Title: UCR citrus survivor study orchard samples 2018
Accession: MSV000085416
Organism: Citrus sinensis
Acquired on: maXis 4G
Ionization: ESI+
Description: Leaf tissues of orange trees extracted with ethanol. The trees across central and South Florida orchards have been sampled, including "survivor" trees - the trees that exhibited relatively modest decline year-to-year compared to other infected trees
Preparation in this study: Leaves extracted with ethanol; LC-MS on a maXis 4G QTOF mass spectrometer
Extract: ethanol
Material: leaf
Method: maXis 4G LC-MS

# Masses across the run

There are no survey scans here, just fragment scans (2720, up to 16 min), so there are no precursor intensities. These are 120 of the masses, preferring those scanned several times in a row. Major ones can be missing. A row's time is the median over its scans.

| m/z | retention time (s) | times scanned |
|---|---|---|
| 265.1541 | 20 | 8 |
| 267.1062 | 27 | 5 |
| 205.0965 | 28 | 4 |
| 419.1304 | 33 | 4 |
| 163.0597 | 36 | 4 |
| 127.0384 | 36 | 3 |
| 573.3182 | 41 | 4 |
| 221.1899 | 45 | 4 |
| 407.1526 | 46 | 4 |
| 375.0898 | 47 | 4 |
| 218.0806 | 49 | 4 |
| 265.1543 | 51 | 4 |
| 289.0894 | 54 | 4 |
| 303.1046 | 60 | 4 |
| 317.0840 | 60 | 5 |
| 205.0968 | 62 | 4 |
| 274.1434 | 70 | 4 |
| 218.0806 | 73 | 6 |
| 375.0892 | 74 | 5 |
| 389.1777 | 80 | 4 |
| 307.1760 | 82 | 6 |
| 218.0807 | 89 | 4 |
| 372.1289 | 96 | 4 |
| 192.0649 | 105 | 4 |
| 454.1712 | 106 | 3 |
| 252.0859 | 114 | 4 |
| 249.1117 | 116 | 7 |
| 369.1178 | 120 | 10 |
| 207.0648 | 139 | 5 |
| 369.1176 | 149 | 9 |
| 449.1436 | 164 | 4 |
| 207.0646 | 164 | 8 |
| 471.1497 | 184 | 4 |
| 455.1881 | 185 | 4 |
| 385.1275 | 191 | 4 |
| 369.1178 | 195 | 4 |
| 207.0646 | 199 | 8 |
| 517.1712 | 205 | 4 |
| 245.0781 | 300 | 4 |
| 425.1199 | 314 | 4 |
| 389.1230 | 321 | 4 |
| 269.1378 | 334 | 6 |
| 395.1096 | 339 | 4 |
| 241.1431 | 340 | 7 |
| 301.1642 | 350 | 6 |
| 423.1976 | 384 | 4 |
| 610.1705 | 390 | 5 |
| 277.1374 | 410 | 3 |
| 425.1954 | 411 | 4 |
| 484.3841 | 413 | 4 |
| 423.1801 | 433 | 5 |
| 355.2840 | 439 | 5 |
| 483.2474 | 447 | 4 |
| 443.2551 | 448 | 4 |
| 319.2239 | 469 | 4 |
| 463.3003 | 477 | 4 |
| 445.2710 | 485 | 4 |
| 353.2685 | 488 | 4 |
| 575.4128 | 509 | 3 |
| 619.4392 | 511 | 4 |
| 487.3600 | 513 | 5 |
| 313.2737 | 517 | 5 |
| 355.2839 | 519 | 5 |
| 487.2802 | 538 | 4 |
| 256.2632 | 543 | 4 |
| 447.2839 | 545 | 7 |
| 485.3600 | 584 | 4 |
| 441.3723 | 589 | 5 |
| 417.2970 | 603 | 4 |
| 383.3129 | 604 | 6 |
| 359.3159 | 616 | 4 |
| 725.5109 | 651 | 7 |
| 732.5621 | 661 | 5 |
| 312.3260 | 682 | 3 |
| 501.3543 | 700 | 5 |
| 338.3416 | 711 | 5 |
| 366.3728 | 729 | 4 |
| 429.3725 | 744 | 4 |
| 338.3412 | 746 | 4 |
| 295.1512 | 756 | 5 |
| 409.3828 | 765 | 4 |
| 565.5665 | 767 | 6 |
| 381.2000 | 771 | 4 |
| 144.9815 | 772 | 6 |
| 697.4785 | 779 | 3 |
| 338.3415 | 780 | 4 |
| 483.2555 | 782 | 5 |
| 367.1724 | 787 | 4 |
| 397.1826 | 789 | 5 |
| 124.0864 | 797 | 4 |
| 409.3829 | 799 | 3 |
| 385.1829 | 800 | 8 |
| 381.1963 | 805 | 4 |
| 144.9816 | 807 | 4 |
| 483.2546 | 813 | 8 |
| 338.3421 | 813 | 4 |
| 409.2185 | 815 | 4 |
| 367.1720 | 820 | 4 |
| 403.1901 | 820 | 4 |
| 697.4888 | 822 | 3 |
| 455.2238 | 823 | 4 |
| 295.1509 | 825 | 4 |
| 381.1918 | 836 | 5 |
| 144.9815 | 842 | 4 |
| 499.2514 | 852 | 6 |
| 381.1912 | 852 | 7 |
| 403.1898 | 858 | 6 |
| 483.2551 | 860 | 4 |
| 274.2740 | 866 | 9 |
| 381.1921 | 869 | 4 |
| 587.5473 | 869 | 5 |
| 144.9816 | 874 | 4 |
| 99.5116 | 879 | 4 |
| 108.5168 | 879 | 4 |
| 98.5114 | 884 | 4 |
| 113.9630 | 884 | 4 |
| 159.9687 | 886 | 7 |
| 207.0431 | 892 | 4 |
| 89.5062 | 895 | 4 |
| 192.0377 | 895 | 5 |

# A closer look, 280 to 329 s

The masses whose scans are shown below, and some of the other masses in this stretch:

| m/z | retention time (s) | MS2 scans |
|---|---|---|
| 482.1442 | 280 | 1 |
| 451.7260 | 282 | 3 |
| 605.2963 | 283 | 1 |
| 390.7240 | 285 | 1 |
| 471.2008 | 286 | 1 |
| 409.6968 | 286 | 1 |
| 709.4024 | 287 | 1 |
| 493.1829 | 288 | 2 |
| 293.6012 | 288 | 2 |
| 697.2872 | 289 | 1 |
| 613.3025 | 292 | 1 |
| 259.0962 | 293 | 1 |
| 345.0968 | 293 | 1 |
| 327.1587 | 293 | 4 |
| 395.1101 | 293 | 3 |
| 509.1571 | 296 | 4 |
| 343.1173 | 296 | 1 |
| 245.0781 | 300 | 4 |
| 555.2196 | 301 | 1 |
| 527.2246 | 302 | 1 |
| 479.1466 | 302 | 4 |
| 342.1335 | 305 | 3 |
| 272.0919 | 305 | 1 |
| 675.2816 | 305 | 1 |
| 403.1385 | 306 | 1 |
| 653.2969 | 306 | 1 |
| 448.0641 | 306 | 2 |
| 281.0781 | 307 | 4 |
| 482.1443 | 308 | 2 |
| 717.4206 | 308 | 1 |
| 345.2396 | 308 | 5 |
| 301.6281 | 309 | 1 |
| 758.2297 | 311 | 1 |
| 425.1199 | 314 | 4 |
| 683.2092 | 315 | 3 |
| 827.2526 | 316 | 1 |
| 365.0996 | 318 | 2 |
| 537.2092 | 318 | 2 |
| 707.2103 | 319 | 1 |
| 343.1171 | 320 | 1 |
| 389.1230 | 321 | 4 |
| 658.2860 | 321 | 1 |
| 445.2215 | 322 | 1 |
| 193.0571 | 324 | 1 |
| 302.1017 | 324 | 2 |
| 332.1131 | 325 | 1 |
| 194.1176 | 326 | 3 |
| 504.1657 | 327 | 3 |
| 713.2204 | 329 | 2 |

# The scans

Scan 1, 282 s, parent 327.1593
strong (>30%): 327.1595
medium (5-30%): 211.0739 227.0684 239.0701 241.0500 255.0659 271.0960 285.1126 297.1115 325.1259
Likely formula C20H22O4 ([M+H]+, ion C20H23O4+).
Peak assignments:
  m/z 327.1595 C20H23O4+ (precursor)
  m/z 297.1115 C18H17O4+
  m/z 285.1126 C17H17O4+
  m/z 271.0960 C16H15O4+
  m/z 255.0659 C15H11O4+
  m/z 241.0500 C14H9O4+
  m/z 239.0701 C15H11O3+
  m/z 227.0684 C14H11O3+
  m/z 211.0739 C14H11O2+
Possible structures for C20H22O4 [M+H]+ (probability):
  Dentatin, C=CC(C)(C)c1c2c(c(OC)c3ccc(=O)oc13)C=CC(C)(C)O2 (29%)
  C=CC(C)(C)c1c(OC)c2c(c3ccc(=O)oc13)OC(C)(C)C=C2 (17%)
  something else (54%)

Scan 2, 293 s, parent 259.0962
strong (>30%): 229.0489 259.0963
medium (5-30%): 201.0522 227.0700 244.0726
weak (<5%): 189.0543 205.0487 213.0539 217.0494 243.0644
Composition C15H15O4+; not identified further. Class: Coumarins and derivatives.
Peak assignments:
  m/z 259.0963 C15H15O4+ (precursor)
  m/z 244.0726 C14H12O4+•
  m/z 243.0644 C14H11O4+
  m/z 229.0489 C13H9O4+
  m/z 227.0700 C14H11O3+
  m/z 217.0494 C12H9O4+
  m/z 213.0539 C13H9O3+
  m/z 205.0487 C11H9O4+
  m/z 189.0543 C11H9O3+

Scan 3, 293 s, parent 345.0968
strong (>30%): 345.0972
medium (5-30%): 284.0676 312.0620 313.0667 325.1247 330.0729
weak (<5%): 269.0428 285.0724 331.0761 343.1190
Likely formula C18H16O7 ([M+H]+, ion C18H17O7+). Class: Flavonoids.
Peak assignments:
  m/z 345.0972 C18H17O7+ (precursor)
  m/z 330.0729 C17H14O7+•
  m/z 312.0620 C17H12O6+•
  m/z 284.0676 C16H12O5+•
  m/z 269.0428 C15H9O5+
Possible structures for C18H16O7 [M+H]+ (probability):
  Cirsilineol, COc1cc(-c2cc(=O)c3c(O)c(OC)c(OC)cc3o2)ccc1O (50%)
  Eupatorin, COc1ccc(-c2cc(=O)c3c(O)c(OC)c(OC)cc3o2)cc1O (31%)
  something else (19%)

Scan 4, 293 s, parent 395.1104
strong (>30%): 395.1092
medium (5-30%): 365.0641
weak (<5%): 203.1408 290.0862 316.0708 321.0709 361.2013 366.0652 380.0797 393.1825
Likely formula C20H20O7 ([M+Na]+, ion C20H20NaO7+).
Peak assignments:
  m/z 395.1092 C20H20NaO7+ (precursor)
  m/z 365.0641 C18H14NaO7+
  m/z 321.0709 C17H14NaO5+

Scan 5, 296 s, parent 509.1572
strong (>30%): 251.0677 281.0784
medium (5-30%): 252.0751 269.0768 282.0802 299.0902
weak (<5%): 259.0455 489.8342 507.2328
Likely formula C29H26O7 ([M+Na]+, ion C29H26NaO7+). A better scan would help confirm this.
Peak assignments:
  m/z 299.0902 C17H15O5+
  m/z 269.0768 C14H14NaO4+

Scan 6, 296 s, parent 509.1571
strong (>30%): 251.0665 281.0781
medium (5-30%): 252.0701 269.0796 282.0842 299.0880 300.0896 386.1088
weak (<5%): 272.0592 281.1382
Likely formula C29H26O7 ([M+Na]+, ion C29H26NaO7+). A better scan would help confirm this.
Peak assignments:
  m/z 269.0796 C16H13O4+
  m/z 251.0665 C14H12NaO3+

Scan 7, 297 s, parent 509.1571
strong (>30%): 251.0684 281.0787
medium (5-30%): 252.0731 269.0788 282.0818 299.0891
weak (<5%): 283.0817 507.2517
Likely formula C29H26O7 ([M+Na]+, ion C29H26NaO7+). A better scan would help confirm this.

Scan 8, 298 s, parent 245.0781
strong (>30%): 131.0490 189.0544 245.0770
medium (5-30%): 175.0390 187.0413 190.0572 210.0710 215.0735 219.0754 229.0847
Likely formula C12H14O4 ([M+Na]+, ion C12H14NaO4+). A better scan would help confirm this.
Peak assignments:
  m/z 245.0770 C12H14NaO4+ (precursor)
  m/z 189.0544 C11H9O3+
  m/z 175.0390 C10H7O3+
  m/z 131.0490 C9H7O+

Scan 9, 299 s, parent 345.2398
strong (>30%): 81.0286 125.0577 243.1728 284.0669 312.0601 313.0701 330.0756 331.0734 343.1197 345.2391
Tentative composition C20H34NaO3+. A better scan would help confirm this.

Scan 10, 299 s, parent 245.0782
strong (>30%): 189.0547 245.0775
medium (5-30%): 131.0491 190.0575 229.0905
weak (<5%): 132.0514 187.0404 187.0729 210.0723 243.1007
Likely formula C12H14O4 ([M+Na]+, ion C12H14NaO4+). A better scan would help confirm this.
Peak assignments:
  m/z 245.0775 C12H14NaO4+ (precursor)
  m/z 189.0547 C11H9O3+
  m/z 187.0729 C10H12NaO2+
  m/z 131.0491 C9H7O+

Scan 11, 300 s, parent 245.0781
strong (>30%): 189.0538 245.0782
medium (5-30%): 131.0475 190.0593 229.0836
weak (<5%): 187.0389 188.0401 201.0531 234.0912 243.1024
Likely formula C12H14O4 ([M+Na]+, ion C12H14NaO4+). A better scan would help confirm this.
Peak assignments:
  m/z 245.0782 C12H14NaO4+ (precursor)
  m/z 189.0538 C11H9O3+
  m/z 131.0475 C9H7O+

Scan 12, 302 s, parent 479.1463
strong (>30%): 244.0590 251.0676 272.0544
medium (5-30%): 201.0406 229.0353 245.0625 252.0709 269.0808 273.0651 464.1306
Composition C28H24NaO6+; not identified further. Much of the strong signal is not assigned to this ion.

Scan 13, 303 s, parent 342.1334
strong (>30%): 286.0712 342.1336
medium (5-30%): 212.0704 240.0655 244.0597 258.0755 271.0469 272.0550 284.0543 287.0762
Likely formula C19H19NO5 ([M+H]+, ion C19H20NO5+). Class: Quinolines and derivatives.
Peak assignments:
  m/z 342.1336 C19H20NO5+ (precursor)
  m/z 286.0712 C15H12NO5+
  m/z 284.0543 C15H10NO5+
  m/z 272.0550 C14H10NO5+
  m/z 258.0755 C14H12NO4+
  m/z 244.0597 C13H10NO4+
  m/z 240.0655 C14H10NO3+
  m/z 212.0704 C13H10NO2+

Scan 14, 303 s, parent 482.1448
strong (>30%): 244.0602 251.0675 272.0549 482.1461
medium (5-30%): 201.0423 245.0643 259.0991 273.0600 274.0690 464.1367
Likely formula C25H23NO9 ([M+H]+, ion C25H24NO9+). A better scan would help confirm this.
Peak assignments:
  m/z 482.1461 C25H24NO9+ (precursor)
  m/z 274.0690 C14H12NO5+
  m/z 272.0549 C14H10NO5+
  m/z 259.0991 C18H13NO+•
  m/z 251.0675 C16H11O3+
  m/z 244.0602 C13H10NO4+
  m/z 201.0423 C11H7NO3+•

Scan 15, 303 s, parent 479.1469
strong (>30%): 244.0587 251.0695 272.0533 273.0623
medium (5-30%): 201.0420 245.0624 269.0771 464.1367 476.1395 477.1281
Composition C28H24NaO6+; not identified further. Much of the strong signal is not assigned to this ion.

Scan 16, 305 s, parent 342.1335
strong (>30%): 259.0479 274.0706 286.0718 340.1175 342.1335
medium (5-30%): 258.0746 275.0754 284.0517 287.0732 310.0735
Tentative composition C19H20NO5+.

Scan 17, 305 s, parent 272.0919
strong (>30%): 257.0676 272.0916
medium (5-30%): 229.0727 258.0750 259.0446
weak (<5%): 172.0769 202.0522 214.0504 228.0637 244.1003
Likely formula C15H13NO4 ([M+H]+, ion C15H14NO4+).
Peak assignments:
  m/z 272.0916 C15H14NO4+ (precursor)
  m/z 258.0750 C14H12NO4+
  m/z 257.0676 C14H11NO4+•
  m/z 229.0727 C13H11NO3+•
  m/z 228.0637 C13H10NO3+
  m/z 214.0504 C12H8NO3+
Possible structures for C15H13NO4 [M+H]+ (probability):
  6,8-dimethoxy-3-methyl-9H-carbazole-1,4-dione, COc1cc(OC)c2[nH]c3c(c2c1)C(=O)C(C)=CC3=O (9%)
  5,7-dimethoxy-3-methyl-9H-carbazole-1,4-dione, COc1cc(OC)c2c3c([nH]c2c1)C(=O)C=C(C)C3=O (7%)
  3,6-dimethoxy-2-methyl-9H-carbazole-1,4-dione, COC1=C(C)C(=O)c2[nH]c3ccc(OC)cc3c2C1=O (4%)
  8-hydroxy-3,7-dimethoxy-4-methylindeno[1,2-b]pyridin-5-one, COc1cc2c(cc1O)-c1ncc(OC)c(C)c1C2=O (3%)
  something else (77%)

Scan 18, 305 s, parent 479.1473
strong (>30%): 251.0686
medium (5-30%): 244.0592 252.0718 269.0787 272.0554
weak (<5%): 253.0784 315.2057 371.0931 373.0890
Composition C28H24NaO6+; not identified further. A better scan would help confirm this.

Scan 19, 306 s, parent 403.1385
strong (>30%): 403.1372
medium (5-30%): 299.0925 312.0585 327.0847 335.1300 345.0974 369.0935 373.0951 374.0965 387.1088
Composition C21H23O8+; not identified further. A better scan would help confirm this.

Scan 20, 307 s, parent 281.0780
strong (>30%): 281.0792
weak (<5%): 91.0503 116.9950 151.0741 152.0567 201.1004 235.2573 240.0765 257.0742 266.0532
Tentative composition C15H14NaO4+.

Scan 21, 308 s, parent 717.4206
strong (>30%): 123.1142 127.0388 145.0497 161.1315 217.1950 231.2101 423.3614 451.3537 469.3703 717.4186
Tentative composition C40H61O11+.
Peak assignments:
  m/z 717.4186 C40H61O11+ (precursor)
  m/z 451.3537 C31H47O2+
  m/z 423.3614 C30H47O+
  m/z 231.2101 C17H27+
  m/z 217.1950 C16H25+
  m/z 161.1315 C12H17+
  m/z 145.0497 C6H9O4+
  m/z 127.0388 C6H7O3+

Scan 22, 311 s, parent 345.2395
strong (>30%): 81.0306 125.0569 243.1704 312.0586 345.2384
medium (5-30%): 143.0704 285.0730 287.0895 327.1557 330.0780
Tentative composition C20H34NaO3+.

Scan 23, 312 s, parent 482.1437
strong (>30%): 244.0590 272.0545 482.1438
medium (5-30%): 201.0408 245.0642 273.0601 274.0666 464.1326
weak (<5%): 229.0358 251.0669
Likely formula C25H23NO9 ([M+H]+, ion C25H24NO9+). Class: Benzodioxanes.
Peak assignments:
  m/z 482.1438 C25H24NO9+ (precursor)
  m/z 464.1326 C25H22NO8+
  m/z 272.0545 C14H10NO5+
  m/z 244.0590 C13H10NO4+

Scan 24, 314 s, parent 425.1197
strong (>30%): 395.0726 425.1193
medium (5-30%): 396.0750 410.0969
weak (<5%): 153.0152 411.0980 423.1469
Likely Nobiletin, COc1ccc(-c2cc(=O)c3c(OC)c(OC)c(OC)c(OC)c3o2)cc1OC (C21H22O8, [M+Na]+). Class: Flavonoids.
Peak assignments:
  m/z 425.1193 C21H22NaO8+ (precursor)
  m/z 410.0969 C20H19NaO8+•
  m/z 395.0726 C19H16NaO8+
Possible structures for C21H22O8 [M+Na]+ (probability):
  Nobiletin, COc1ccc(-c2cc(=O)c3c(OC)c(OC)c(OC)c(OC)c3o2)cc1OC (72%)
  something else (28%)

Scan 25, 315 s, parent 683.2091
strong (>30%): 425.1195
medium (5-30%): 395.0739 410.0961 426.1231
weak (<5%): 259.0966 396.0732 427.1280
Formula candidates: C36H36NaO12+ 0.14.

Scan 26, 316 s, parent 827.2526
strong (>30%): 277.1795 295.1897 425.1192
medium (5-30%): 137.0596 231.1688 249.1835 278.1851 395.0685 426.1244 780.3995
Elutes with scan 24, and together they fit one molecule, C21H22O8, as [M+Na]+ there and [2M+Na]+ here. Tentatively Nobiletin, COc1ccc(-c2cc(=O)c3c(OC)c(OC)c(OC)c(OC)c3o2)cc1OC (C21H22O8, [2M+Na]+). Class: Flavonoids. Another ion of the same compound would help confirm this.
Peak assignments:
  m/z 295.1897 C17H27O4+
  m/z 277.1795 C17H25O3+
  m/z 249.1835 C16H25O2+
  m/z 137.0596 C8H9O2+

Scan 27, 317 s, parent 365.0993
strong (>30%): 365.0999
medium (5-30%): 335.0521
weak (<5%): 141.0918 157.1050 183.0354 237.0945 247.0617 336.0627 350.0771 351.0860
Likely formula C19H18O6 ([M+Na]+, ion C19H18NaO6+). A better scan would help confirm this.
Peak assignments:
  m/z 365.0999 C19H18NaO6+ (precursor)
  m/z 350.0771 C18H15NaO6+•
  m/z 335.0521 C17H12NaO6+

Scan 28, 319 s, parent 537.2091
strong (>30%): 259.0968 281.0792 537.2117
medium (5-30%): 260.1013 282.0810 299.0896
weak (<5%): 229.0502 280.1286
Tentative composition C28H34NaO9+. A better scan would help confirm this.
Peak assignments:
  m/z 537.2117 C28H34NaO9+ (precursor)
  m/z 259.0968 C15H15O4+

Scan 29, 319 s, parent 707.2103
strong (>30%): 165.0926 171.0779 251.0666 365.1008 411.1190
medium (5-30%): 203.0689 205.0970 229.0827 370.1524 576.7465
Appears at about the same time as scan 27, and together they fit one molecule, C19H18O6, as [M+Na]+ there and [2M+Na]+ here. So this ion is probably C38H36NaO12+.
Peak assignments:
  m/z 365.1008 C21H17O6+
  m/z 251.0666 C14H12NaO3+
  m/z 229.0827 C12H14NaO3+
  m/z 203.0689 C12H11O3+
  m/z 171.0779 C10H12NaO+

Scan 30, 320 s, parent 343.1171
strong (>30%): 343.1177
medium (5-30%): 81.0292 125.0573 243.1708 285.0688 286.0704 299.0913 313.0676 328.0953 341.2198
Comes out with scan 27, and together they fit one molecule, C19H18O6, as [M+Na]+ there and [M+H]+ here. The ion is then C19H19O6+.

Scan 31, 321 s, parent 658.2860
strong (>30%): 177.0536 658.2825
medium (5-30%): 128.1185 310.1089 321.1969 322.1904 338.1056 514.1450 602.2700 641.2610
Losses from the precursor: NH3 to 641.2610.

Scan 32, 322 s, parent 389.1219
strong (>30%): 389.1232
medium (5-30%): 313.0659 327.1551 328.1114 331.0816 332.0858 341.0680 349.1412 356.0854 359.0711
Composition C20H21O8+; not identified further.

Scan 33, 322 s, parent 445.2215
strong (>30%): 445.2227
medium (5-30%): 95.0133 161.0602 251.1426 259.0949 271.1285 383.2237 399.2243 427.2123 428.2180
Composition C25H33O7+; not identified further. A better scan would help confirm this.

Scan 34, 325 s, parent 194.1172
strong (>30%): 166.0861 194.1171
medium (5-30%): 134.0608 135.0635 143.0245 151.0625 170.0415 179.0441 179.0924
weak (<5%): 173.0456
[M+H]+ of C11H15NO2; a weak lead is Ethyl 4-(dimethylamino)benzoate, CCOC(=O)c1ccc(N(C)C)cc1 or something close to it.
Peak assignments:
  m/z 194.1171 C11H16NO2+ (precursor)
  m/z 179.0924 C10H13NO2+•
  m/z 166.0861 C9H12NO2+
  m/z 151.0625 C8H9NO2+•
Possible structures for C11H15NO2 [M+H]+ (probability):
  Ethyl 4-(dimethylamino)benzoate, CCOC(=O)c1ccc(N(C)C)cc1 (43%)
  something else (57%)

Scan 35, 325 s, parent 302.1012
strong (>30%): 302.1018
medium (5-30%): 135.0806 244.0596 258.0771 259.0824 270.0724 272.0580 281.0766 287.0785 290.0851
Tentative composition C16H16NO5+.

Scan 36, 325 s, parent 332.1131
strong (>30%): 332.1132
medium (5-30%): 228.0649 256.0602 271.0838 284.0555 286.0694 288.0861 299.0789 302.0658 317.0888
Likely formula C17H17NO6 ([M+H]+, ion C17H18NO6+).
Peak assignments:
  m/z 332.1132 C17H18NO6+ (precursor)
  m/z 317.0888 C16H15NO6+•
  m/z 302.0658 C15H12NO6+
  m/z 299.0789 C16H13NO5+•
  m/z 288.0861 C15H14NO5+
  m/z 286.0694 C15H12NO5+
  m/z 284.0555 C15H10NO5+
  m/z 271.0838 C15H13NO4+•
  m/z 256.0602 C14H10NO4+
  m/z 228.0649 C13H10NO3+

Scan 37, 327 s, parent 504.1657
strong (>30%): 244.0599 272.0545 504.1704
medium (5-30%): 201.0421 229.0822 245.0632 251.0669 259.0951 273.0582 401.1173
Not annotated.

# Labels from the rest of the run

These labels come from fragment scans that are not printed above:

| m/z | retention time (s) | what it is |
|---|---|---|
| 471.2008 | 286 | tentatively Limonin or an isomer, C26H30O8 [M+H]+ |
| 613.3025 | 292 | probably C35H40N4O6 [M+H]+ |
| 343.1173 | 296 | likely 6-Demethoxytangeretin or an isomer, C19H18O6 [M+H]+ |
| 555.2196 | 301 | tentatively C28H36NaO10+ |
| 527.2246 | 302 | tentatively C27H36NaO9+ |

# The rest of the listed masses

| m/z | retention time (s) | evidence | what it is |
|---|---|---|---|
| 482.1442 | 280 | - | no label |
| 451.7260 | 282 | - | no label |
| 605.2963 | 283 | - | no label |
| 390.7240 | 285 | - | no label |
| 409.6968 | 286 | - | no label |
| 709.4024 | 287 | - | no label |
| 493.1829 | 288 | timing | probably [M+Na]+ of the molecule that gives 471.2008 (tentatively Limonin or an isomer) |
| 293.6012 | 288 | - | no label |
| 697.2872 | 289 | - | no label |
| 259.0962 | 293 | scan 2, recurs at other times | C15H15O4+ (perhaps background, or a peak's tail) |
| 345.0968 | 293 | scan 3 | probably C18H16O7 [M+H]+ |
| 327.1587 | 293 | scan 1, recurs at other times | probably C20H22O4 [M+H]+ (perhaps background, or a peak's tail) |
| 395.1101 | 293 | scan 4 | probably C20H20O7 [M+Na]+ |
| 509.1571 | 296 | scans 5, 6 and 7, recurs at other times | probably C29H26O7 [M+Na]+ (perhaps background, or a peak's tail) |
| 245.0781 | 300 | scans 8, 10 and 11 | probably C12H14O4 [M+Na]+ |
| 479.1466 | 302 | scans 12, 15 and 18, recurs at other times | probably C28H24NaO6+ (the spectrum may be mixed) (perhaps background, or a peak's tail) |
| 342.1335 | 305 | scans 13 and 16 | probably C19H19NO5 [M+H]+ |
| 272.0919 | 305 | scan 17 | probably C15H13NO4 [M+H]+ |
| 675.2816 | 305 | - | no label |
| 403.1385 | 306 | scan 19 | probably C21H23O8+ |
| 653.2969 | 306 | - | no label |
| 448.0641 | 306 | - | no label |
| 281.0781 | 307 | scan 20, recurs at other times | tentatively C15H14NaO4+ (perhaps background, or a peak's tail) |
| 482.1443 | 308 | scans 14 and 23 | probably C25H23NO9 [M+H]+ |
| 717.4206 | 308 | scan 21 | tentatively C40H61O11+ |
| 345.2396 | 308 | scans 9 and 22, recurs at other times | tentatively C20H34NaO3+ (perhaps background, or a peak's tail) |
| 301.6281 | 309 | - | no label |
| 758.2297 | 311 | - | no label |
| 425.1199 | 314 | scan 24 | likely Nobiletin, C21H22O8 [M+Na]+ |
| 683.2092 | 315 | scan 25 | no label |
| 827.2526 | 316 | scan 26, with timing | probably [2M+Na]+ of the molecule that gives 425.1199 (likely Nobiletin) |
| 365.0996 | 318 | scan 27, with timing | probably [M+Na]+ of the molecule that gives 343.1171 (C19H18O6) |
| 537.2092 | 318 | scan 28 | tentatively C28H34NaO9+ |
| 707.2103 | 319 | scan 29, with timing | probably [2M+Na]+ of the molecule that gives 343.1171 (C19H18O6) |
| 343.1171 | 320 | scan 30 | probably C19H18O6 [M+H]+ |
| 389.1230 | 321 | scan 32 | probably C20H21O8+ |
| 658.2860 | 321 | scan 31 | no label |
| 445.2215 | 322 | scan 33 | probably C25H33O7+ |
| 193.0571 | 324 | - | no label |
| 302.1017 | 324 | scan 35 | tentatively C16H16NO5+ |
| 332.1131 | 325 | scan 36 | probably C17H17NO6 [M+H]+ |
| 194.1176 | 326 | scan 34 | tentatively Ethyl 4-(dimethylamino)benzoate or an isomer, C11H15NO2 [M+H]+ |
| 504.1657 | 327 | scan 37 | no label |
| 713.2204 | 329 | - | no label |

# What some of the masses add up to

- At 286 s, 2 masses probably come from one molecule, tentatively Limonin or an isomer (C26H30O8): 471.2008 [M+H]+ and 493.1829 [M+Na]+.
- At 314 s, 2 masses probably come from one molecule, likely Nobiletin (C21H22O8): 425.1199 [M+Na]+ and 827.2526 [2M+Na]+.
- At 320 s, 3 masses probably come from one molecule, C19H18O6: 343.1171 [M+H]+, 365.0996 [M+Na]+ and 707.2103 [2M+Na]+.